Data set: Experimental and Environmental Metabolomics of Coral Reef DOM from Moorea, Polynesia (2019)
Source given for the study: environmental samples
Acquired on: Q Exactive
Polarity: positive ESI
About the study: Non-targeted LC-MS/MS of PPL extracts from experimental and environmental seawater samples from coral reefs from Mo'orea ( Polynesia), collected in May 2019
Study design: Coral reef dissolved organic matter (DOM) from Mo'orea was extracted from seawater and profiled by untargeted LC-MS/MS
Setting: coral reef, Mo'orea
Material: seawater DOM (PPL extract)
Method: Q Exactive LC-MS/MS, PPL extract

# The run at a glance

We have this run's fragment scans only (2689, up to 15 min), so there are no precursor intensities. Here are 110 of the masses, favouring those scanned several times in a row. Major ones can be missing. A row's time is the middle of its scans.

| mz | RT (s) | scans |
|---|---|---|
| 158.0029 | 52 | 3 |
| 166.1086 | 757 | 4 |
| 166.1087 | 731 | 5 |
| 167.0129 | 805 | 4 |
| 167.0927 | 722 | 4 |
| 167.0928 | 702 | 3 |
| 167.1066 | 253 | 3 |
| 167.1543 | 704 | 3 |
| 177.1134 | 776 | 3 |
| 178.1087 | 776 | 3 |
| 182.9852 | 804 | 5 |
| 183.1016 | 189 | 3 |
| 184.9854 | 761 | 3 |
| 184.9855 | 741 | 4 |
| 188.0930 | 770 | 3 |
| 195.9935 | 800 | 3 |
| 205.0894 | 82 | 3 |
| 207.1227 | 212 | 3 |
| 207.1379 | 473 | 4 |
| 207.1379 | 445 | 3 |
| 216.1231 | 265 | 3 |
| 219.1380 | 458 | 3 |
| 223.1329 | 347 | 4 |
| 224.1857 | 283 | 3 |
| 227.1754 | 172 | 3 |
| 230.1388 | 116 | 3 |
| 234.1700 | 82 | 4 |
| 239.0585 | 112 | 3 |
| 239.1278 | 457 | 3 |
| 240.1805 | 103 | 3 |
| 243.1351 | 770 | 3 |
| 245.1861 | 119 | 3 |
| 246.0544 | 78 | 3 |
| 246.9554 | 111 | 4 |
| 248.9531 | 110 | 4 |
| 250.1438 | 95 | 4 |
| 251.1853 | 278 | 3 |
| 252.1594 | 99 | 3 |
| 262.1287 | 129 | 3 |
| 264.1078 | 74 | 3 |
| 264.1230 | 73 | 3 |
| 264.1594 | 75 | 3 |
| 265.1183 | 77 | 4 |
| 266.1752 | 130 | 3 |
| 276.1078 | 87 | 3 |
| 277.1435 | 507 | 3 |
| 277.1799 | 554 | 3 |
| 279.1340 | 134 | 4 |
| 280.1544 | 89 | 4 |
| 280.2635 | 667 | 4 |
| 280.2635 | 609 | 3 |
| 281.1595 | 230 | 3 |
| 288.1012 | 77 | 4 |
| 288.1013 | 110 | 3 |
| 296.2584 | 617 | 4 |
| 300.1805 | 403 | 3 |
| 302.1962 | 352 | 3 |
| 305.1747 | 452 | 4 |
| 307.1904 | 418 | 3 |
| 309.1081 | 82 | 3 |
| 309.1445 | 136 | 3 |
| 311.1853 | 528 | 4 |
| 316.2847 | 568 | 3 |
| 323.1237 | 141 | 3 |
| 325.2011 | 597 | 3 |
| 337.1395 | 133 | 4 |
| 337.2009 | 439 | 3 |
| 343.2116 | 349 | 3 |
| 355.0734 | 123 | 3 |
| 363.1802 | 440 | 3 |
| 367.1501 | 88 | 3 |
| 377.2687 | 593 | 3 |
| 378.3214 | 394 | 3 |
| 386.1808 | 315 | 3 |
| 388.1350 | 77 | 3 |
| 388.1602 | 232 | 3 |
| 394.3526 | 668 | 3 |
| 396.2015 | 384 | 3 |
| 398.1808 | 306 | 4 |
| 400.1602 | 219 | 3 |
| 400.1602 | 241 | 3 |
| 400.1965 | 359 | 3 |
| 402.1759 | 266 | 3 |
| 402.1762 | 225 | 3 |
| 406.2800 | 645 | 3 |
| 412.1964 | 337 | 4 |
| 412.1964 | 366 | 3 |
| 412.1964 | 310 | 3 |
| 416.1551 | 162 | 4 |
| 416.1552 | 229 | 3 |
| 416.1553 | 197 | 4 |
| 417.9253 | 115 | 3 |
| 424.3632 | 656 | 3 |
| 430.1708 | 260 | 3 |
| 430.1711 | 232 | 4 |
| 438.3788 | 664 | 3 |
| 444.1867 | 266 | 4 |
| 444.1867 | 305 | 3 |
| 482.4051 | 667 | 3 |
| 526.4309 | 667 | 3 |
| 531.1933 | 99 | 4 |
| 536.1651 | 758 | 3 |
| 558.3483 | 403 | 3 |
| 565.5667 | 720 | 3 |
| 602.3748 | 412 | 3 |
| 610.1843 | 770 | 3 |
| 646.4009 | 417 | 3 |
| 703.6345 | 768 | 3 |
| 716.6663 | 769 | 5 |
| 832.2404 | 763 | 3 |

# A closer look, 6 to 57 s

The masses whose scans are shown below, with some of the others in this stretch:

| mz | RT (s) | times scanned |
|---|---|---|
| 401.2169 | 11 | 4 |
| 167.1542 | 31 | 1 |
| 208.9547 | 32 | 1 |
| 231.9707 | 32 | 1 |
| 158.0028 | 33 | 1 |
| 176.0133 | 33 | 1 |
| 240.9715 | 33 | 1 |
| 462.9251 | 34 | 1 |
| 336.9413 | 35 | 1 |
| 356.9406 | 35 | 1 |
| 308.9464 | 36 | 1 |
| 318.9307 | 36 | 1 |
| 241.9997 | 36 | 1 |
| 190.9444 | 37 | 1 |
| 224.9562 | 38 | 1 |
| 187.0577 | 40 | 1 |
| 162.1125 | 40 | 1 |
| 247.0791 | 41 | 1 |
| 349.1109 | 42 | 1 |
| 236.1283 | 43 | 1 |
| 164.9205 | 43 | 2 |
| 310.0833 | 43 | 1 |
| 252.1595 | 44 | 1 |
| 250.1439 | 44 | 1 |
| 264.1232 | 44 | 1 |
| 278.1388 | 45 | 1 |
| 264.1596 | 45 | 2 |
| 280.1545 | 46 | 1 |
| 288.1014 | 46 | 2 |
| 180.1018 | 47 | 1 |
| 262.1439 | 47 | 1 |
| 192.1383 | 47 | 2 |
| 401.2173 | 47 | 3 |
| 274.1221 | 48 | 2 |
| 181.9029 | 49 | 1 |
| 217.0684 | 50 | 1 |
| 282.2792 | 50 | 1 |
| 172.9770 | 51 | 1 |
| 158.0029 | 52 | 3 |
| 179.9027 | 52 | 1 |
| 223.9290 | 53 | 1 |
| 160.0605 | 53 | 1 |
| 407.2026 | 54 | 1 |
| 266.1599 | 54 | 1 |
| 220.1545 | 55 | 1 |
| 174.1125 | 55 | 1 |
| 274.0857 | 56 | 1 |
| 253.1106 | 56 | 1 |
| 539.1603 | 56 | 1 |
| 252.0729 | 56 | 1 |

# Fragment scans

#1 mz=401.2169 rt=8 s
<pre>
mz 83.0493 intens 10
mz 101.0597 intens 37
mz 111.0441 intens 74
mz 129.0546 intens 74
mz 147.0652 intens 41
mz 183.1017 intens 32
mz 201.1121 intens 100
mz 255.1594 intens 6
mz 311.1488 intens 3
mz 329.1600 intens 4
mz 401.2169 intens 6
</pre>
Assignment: Ion formula C20H33O8+; adduct and structure open. Confidence 1.00. Likely class: Carboxylic acids and derivatives.
Annotated peaks:
401.2169 C20H33O8+ precursor
255.1594 C14H23O4+
201.1121 C10H17O4+
183.1017 C10H15O3+
147.0652 C6H11O4+
129.0546 C6H9O3+
111.0441 C6H7O2+
101.0597 C5H9O2+
83.0493 C5H7O+

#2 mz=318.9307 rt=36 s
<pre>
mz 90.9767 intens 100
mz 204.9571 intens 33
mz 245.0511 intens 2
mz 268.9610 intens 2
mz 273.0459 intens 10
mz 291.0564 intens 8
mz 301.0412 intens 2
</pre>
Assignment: Likely inorganic or metal-containing ion. Confidence 0.65.

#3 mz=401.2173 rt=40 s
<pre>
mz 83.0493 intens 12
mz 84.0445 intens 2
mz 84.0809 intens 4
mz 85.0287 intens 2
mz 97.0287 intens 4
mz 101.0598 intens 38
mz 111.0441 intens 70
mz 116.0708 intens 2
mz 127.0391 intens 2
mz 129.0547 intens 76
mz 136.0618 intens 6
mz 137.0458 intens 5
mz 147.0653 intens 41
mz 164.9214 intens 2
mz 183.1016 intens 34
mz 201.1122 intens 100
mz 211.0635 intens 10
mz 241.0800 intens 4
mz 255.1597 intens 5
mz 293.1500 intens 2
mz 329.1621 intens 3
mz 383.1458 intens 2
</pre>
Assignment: Ion formula C20H33O8+; adduct and structure open. Confidence 1.00. Likely class: Carboxylic acids and derivatives.
Annotated peaks:
255.1597 C14H23O4+
201.1122 C10H17O4+
183.1016 C10H15O3+
147.0653 C6H11O4+
129.0547 C6H9O3+
111.0441 C6H7O2+
101.0598 C5H9O2+
83.0493 C5H7O+

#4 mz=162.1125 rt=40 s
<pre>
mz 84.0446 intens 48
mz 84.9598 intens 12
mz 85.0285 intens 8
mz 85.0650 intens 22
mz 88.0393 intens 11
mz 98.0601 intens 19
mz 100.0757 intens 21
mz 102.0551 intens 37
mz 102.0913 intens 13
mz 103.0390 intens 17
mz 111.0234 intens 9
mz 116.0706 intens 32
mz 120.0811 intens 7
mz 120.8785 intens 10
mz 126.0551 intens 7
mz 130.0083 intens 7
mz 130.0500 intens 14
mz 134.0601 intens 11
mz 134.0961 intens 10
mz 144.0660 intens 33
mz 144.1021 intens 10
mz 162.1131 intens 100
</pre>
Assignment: Ion formula C7H16NO3+; adduct and structure open. Confidence 0.98.
Annotated peaks:
162.1131 C7H16NO3+ precursor
144.1021 C7H14NO2+
116.0706 C5H10NO2+
103.0390 C4H7O3+
102.0913 C5H12NO+
102.0551 C4H8NO2+
100.0757 C5H10NO+
98.0601 C5H8NO+
88.0393 C3H6NO2+
85.0650 C5H9O+
85.0285 C4H5O2+
84.0446 C4H6NO+

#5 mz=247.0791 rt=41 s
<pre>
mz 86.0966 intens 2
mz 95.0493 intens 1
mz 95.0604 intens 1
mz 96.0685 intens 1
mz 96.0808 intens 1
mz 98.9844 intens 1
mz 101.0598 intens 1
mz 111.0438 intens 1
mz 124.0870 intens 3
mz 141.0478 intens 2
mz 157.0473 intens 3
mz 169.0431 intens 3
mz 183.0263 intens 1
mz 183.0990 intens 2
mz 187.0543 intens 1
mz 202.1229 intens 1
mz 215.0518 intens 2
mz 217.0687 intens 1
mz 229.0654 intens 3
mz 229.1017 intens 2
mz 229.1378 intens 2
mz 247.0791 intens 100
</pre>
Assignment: Mass differences fit CH2O to 217.0687, CH4O to 215.0518. Small ions: 124.0870 C6H10N3+, 111.0438 C6H7O2+, 101.0598 C5H9O2+, 96.0808 C6H10N+, 95.0604 C5H7N2+, 95.0493 C6H7O+. Formula: undetermined. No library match.

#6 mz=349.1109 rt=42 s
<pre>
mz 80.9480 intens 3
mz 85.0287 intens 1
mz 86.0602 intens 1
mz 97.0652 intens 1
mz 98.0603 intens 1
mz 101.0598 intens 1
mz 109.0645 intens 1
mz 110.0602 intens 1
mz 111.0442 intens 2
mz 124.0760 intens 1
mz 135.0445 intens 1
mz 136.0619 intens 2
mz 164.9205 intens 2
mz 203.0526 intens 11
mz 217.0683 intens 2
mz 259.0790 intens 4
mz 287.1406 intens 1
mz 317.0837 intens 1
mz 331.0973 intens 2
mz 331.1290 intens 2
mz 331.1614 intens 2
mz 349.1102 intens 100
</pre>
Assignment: Best ion formula, uncertain: C12H22NaO10+. Confidence 0.66.
Chance of each structure for C12H22O10 [M+Na]+:
Neohesperidose, CC1OC(OC2C(O)OC(CO)C(O)C2O)C(O)C(O)C1O (23%)
not listed (77%)
Annotated peaks:
349.1102 C12H22NaO10+ precursor
317.0837 C11H18NaO9+
259.0790 C9H16NaO7+
217.0683 C7H14NaO6+
203.0526 C6H12NaO6+
135.0445 C8H7O2+
111.0442 C6H7O2+
109.0645 C7H9O+
101.0598 C5H9O2+
97.0652 C6H9O+
85.0287 C4H5O2+

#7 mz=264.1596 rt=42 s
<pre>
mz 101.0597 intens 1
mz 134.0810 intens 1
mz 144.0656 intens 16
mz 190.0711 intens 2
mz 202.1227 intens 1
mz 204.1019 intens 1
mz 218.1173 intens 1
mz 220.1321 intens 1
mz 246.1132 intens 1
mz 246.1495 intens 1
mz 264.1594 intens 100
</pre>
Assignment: Ion formula C15H22NO3+; adduct and structure open. Confidence 0.94.
Annotated peaks:
264.1594 C15H22NO3+ precursor
246.1495 C15H20NO2+
218.1173 C13H16NO2+
204.1019 C12H14NO2+
202.1227 C13H16NO+
144.0656 C6H10NO3+

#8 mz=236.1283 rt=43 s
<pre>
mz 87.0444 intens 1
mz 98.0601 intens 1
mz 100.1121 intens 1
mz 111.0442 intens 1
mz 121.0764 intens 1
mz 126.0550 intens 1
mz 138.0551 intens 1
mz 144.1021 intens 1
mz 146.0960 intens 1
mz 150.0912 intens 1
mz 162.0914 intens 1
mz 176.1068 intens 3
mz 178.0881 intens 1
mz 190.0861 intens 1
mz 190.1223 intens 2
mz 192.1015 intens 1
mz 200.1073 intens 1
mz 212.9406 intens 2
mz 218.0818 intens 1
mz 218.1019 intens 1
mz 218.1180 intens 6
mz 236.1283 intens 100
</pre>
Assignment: Ion formula C13H18NO3+; adduct and structure open. Confidence 1.00.
Chance of each structure for C13H17NO3 [M+H]+:
Virosine B, O=C1C=C2CC3C(O)CC2(O1)C1CCCCN31 (16%)
O=C1C=C2CC(O)C3CC2(O1)C1CCCCN31 (4%)
O=C1C=C2C(O)CC3CC2(O1)C1CCCCN31 (3%)
not listed (77%)
Annotated peaks:
236.1283 C13H18NO3+ precursor
218.1180 C13H16NO2+
200.1073 C13H14NO+
192.1015 C11H14NO2+
190.1223 C12H16NO+
190.0861 C11H12NO2+
176.1068 C11H14NO+
162.0914 C10H12NO+
150.0912 C9H12NO+
146.0960 C10H12N+
144.1021 C7H14NO2+
138.0551 C7H8NO2+
126.0550 C6H8NO2+
111.0442 C6H7O2+
100.1121 C6H14N+
98.0601 C5H8NO+
87.0444 C4H7O2+

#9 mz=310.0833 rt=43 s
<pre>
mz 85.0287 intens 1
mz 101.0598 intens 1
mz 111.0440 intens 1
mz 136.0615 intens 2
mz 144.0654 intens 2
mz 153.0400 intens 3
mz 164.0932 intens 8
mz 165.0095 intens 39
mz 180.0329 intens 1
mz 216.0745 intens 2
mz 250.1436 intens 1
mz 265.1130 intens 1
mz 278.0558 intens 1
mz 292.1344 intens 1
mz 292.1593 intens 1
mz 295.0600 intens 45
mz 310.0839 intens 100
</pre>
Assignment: Likely formula C11H17N3O4S ([M+Na]+, ion C11H17N3NaO4S+). Confidence 0.82. Likely class: Carboxylic acids and derivatives. This ion alone may not settle the call.
Annotated peaks:
310.0839 C11H17N3NaO4S+ precursor
295.0600 C10H14N3NaO4S+•
165.0095 C5H6N2NaOS+

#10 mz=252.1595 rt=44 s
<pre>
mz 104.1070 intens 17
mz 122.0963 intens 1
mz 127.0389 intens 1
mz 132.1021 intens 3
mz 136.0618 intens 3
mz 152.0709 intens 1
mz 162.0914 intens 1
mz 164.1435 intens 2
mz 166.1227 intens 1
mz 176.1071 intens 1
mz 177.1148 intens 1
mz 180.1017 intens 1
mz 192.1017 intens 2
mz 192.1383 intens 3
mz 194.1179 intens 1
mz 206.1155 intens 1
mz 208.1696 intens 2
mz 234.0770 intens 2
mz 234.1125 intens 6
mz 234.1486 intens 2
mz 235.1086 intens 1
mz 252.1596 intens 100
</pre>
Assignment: Ion formula C14H22NO3+; adduct and structure open. Confidence 0.96.
Annotated peaks:
252.1596 C14H22NO3+ precursor
234.1486 C14H20NO2+
208.1696 C13H22NO+
194.1179 C11H16NO2+
192.1383 C12H18NO+
192.1017 C11H14NO2+
180.1017 C10H14NO2+
176.1071 C11H14NO+
166.1227 C10H16NO+
164.1435 C11H18N+
162.0914 C10H12NO+
152.0709 C8H10NO2+
132.1021 C6H14NO2+
127.0389 C6H7O3+
122.0963 C8H12N+
104.1070 C5H14NO+

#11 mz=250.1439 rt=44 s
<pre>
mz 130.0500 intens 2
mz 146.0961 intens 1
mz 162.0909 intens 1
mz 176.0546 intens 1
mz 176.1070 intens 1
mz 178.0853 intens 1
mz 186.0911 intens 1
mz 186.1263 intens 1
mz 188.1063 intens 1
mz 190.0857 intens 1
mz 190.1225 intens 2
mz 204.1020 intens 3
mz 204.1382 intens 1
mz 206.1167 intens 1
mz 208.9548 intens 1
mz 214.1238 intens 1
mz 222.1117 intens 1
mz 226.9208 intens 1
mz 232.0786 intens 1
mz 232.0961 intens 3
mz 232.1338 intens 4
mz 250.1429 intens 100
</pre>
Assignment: Ion formula C14H20NO3+; adduct and structure open. Confidence 1.00.
Annotated peaks:
250.1429 C14H20NO3+ precursor
232.1338 C14H18NO2+
222.1117 C12H16NO3+
206.1167 C12H16NO2+
204.1382 C13H18NO+
204.1020 C12H14NO2+
190.1225 C12H16NO+
190.0857 C11H12NO2+
188.1063 C12H14NO+
186.0911 C12H12NO+
176.1070 C11H14NO+
162.0909 C10H12NO+
146.0961 C10H12N+
130.0500 C5H8NO3+

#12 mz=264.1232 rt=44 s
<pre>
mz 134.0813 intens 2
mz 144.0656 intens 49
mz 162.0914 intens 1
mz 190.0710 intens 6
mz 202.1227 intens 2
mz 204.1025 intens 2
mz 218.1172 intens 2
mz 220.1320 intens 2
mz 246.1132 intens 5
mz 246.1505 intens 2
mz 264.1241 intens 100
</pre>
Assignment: Likely formula C14H17NO4 ([M+H]+, ion C14H18NO4+). Confidence 0.78.
Chance of each structure for C14H17NO4 [M+H]+:
2-morpholin-4-yl-4-oxo-4-phenylbutanoic acid, O=C(CC(C(=O)O)N1CCOCC1)c1ccccc1 (31%)
not listed (69%)
Annotated peaks:
264.1241 C14H18NO4+ precursor
246.1132 C14H16NO3+
218.1172 C13H16NO2+
204.1025 C12H14NO2+
202.1227 C13H16NO+
144.0656 C6H10NO3+

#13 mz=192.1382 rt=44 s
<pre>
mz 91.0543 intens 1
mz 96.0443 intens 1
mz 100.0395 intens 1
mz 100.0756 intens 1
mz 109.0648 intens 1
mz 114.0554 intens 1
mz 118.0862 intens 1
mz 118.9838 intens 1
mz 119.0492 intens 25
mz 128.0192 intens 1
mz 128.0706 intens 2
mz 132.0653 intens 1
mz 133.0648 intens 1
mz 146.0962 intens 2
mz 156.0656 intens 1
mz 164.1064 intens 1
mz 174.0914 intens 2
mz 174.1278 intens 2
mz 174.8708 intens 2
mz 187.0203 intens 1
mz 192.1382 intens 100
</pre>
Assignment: Ion formula C12H18NO+; adduct and structure open. Confidence 1.00. Likely class: Benzene and substituted derivatives.
Annotated peaks:
192.1382 C12H18NO+ precursor
174.1278 C12H16N+
164.1064 C10H14NO+
146.0962 C10H12N+
119.0492 C8H7O+
100.0756 C5H10NO+

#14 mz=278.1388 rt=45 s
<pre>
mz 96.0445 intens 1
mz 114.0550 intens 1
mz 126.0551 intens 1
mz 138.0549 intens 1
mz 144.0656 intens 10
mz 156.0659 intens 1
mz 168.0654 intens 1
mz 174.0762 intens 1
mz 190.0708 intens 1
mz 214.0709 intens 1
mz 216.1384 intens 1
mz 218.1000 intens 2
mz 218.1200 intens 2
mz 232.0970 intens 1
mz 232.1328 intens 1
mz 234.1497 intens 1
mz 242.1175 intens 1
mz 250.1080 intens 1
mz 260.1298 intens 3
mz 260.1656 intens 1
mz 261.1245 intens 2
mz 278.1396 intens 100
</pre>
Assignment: Best ion formula, uncertain: C15H20NO4+. Confidence 0.81.
Annotated peaks:
278.1396 C15H20NO4+ precursor
250.1080 C13H16NO4+
242.1175 C15H16NO2+
234.1497 C14H20NO2+
232.1328 C14H18NO2+
232.0970 C13H14NO3+
216.1384 C14H18NO+
174.0762 C7H12NO4+
168.0654 C8H10NO3+
156.0659 C7H10NO3+
144.0656 C6H10NO3+
138.0549 C7H8NO2+
126.0551 C6H8NO2+
114.0550 C5H8NO2+
96.0445 C5H6NO+

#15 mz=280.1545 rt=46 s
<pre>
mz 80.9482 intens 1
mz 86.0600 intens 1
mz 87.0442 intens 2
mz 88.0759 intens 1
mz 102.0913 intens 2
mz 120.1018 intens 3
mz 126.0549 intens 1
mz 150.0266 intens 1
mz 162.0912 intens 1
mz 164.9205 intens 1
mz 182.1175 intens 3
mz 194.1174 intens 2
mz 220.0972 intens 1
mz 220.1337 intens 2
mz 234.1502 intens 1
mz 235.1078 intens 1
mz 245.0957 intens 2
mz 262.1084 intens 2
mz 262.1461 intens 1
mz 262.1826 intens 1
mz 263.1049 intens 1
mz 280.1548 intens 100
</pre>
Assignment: Ion formula C15H22NO4+; adduct and structure open. Confidence 0.96.
Annotated peaks:
280.1548 C15H22NO4+ precursor
220.1337 C13H18NO2+
220.0972 C12H14NO3+
194.1174 C11H16NO2+
182.1175 C10H16NO2+
162.0912 C10H12NO+
126.0549 C6H8NO2+
120.1018 C5H14NO2+
102.0913 C5H12NO+
88.0759 C4H10NO+
87.0442 C4H7O2+
86.0600 C4H8NO+

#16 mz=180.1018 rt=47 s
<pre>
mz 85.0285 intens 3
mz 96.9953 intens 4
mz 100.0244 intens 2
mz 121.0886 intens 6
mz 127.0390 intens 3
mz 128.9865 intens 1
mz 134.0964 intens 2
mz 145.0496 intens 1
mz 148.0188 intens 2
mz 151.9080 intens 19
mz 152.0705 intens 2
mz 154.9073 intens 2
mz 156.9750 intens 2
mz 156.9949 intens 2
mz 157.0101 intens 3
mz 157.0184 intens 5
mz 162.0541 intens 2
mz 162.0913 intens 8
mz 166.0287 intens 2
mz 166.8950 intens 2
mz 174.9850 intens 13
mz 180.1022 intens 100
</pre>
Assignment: Likely formula C10H13NO2 ([M+H]+, ion C10H14NO2+).

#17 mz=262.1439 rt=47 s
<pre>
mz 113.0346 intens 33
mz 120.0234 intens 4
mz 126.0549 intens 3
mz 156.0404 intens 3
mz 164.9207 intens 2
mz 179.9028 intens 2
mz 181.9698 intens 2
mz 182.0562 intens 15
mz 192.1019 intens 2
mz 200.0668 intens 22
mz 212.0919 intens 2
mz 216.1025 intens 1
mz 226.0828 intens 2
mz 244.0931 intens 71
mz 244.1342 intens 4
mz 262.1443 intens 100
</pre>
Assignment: Best ion formula, uncertain: C15H20NO3+. This scan alone may not settle the call.

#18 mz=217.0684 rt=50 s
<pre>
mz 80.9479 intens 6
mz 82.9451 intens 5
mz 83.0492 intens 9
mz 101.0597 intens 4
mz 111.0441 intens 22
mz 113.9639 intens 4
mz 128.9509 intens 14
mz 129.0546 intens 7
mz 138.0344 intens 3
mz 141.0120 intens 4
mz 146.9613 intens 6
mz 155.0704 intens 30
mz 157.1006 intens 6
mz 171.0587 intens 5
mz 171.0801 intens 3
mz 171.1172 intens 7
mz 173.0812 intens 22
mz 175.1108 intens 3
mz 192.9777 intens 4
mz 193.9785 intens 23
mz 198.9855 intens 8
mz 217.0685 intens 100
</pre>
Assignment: Ion formula C7H14NaO6+; adduct and structure open. This scan alone may not settle the call.

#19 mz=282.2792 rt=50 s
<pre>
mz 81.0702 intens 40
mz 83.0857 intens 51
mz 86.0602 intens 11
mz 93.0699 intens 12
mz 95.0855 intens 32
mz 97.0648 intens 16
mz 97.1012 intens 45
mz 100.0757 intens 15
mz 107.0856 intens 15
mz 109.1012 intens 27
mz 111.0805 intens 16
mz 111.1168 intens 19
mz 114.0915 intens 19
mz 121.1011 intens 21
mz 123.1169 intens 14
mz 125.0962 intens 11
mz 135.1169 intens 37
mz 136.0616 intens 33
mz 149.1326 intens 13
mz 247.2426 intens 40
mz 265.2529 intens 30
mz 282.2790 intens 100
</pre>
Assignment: A weak lead: FA 18:1 amide, C18H35NO, [M+H]+. Confidence 0.63.
Annotated peaks:
282.2790 C18H36NO+ precursor
265.2529 C18H33O+
247.2426 C18H31+
149.1326 C11H17+
135.1169 C10H15+
125.0962 C8H13O+
123.1169 C9H15+
114.0915 C6H12NO+
111.1168 C8H15+
111.0805 C7H11O+
109.1012 C8H13+
107.0856 C8H11+
100.0757 C5H10NO+
97.1012 C7H13+
97.0648 C6H9O+
95.0855 C7H11+
93.0699 C7H9+
86.0602 C4H8NO+
83.0857 C6H11+
81.0702 C6H9+

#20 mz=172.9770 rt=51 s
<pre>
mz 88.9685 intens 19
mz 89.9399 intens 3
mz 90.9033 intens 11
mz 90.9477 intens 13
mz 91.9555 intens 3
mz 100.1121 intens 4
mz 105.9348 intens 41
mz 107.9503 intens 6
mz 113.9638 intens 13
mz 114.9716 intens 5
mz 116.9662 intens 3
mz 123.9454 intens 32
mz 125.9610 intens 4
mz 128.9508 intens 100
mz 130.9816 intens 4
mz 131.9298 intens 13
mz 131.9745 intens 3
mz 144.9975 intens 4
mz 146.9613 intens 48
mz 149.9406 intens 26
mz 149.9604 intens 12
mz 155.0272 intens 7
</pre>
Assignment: Likely inorganic or metal-containing ion. Confidence 0.80.

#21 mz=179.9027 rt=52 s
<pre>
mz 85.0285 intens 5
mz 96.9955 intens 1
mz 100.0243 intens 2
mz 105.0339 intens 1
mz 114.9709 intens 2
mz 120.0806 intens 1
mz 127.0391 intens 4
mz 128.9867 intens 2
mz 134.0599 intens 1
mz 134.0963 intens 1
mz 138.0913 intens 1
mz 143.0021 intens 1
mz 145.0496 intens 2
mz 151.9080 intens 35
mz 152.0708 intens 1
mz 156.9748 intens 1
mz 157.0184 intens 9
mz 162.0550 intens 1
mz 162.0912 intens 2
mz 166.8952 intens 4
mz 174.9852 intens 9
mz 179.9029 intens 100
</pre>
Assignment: Mass differences fit CO to 151.9080. Formula: undetermined. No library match.

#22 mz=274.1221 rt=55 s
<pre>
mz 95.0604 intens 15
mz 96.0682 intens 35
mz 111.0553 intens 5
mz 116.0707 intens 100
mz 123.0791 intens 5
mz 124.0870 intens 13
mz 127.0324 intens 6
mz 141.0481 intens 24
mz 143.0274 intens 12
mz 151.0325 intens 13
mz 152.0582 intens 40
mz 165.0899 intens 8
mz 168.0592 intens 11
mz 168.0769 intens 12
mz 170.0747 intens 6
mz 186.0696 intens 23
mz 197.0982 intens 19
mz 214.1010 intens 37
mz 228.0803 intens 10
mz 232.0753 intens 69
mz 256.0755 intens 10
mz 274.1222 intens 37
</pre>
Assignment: Mass differences fit C3H6 to 232.0753, C2H4O2 to 214.1010. Formula candidates: C11H20N3O3S+, score 0.61. The first would be C11H19N3O3S as [M+H]+. Assuming C11H20N3O3S+: fragment formulas: 232.0753 C8H14N3O3S+, 228.0803 C9H14N3O2S+, 214.1010 C9H16N3OS+, 186.0696 C7H12N3OS+, 170.0747 C7H12N3S+, 168.0769 C7H10N3O2+, 168.0592 C7H10N3S+, 143.0274 C5H7N2OS+, 141.0481 C6H9N2S+, 127.0324 C5H7N2S+, 124.0870 C6H10N3+, 116.0707 C5H10NO2+, 111.0553 C5H7N2O+, 95.0604 C5H7N2+. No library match.

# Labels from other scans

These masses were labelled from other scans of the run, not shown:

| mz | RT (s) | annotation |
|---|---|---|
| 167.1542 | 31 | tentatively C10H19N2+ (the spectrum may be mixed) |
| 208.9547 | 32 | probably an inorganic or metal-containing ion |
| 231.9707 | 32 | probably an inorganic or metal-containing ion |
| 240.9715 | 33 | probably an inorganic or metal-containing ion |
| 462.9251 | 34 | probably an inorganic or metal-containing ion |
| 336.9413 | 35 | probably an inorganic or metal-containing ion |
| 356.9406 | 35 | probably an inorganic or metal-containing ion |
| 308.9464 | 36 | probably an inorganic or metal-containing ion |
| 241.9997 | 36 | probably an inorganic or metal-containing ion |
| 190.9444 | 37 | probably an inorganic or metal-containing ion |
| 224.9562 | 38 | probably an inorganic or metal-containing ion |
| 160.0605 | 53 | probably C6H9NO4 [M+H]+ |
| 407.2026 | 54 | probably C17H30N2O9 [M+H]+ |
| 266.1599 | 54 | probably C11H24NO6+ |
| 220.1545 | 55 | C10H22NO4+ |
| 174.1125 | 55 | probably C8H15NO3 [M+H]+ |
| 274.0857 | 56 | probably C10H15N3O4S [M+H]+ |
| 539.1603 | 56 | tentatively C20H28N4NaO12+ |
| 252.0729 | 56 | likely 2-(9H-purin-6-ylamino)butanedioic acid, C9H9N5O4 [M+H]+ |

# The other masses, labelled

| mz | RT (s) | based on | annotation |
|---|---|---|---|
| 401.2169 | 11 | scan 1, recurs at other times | C20H33O8+ (perhaps background, or a peak's tail) |
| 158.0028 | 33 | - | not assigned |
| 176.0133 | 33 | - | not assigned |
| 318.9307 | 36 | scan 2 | probably an inorganic or metal-containing ion |
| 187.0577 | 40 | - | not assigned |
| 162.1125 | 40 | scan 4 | C7H16NO3+ |
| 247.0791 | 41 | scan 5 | not assigned |
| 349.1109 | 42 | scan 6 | tentatively C12H22NaO10+ |
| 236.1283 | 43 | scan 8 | C13H18NO3+ |
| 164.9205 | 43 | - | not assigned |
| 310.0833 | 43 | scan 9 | probably C11H17N3O4S [M+Na]+ |
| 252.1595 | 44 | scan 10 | C14H22NO3+ |
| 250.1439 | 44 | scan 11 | C14H20NO3+ |
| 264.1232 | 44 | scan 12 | probably C14H17NO4 [M+H]+ |
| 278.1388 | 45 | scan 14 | tentatively C15H20NO4+ |
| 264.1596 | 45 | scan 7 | C15H22NO3+ |
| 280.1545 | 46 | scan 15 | C15H22NO4+ |
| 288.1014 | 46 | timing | probably [M+H]+ of the molecule that gives 310.0833 (C11H17N3O4S) |
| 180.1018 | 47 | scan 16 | probably C10H13NO2 [M+H]+ |
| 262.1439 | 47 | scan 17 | tentatively C15H20NO3+ |
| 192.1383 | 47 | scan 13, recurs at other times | C12H18NO+ (perhaps background, or a peak's tail) |
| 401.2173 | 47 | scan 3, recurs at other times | C20H33O8+ (perhaps background, or a peak's tail) |
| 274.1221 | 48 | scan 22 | not assigned |
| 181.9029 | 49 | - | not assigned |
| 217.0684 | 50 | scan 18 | probably C7H14NaO6+ |
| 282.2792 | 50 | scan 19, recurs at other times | tentatively FA 18:1 amide, C18H35NO [M+H]+, usually a lab contaminant (perhaps background, or a peak's tail) |
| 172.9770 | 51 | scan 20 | probably an inorganic or metal-containing ion |
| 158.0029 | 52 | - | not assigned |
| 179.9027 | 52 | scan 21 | not assigned |
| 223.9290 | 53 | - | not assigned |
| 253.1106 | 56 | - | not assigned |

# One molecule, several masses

- At 43 s, 2 masses probably come from one molecule, C11H17N3O4S: 310.0833 [M+Na]+ and 288.1014 [M+H]+.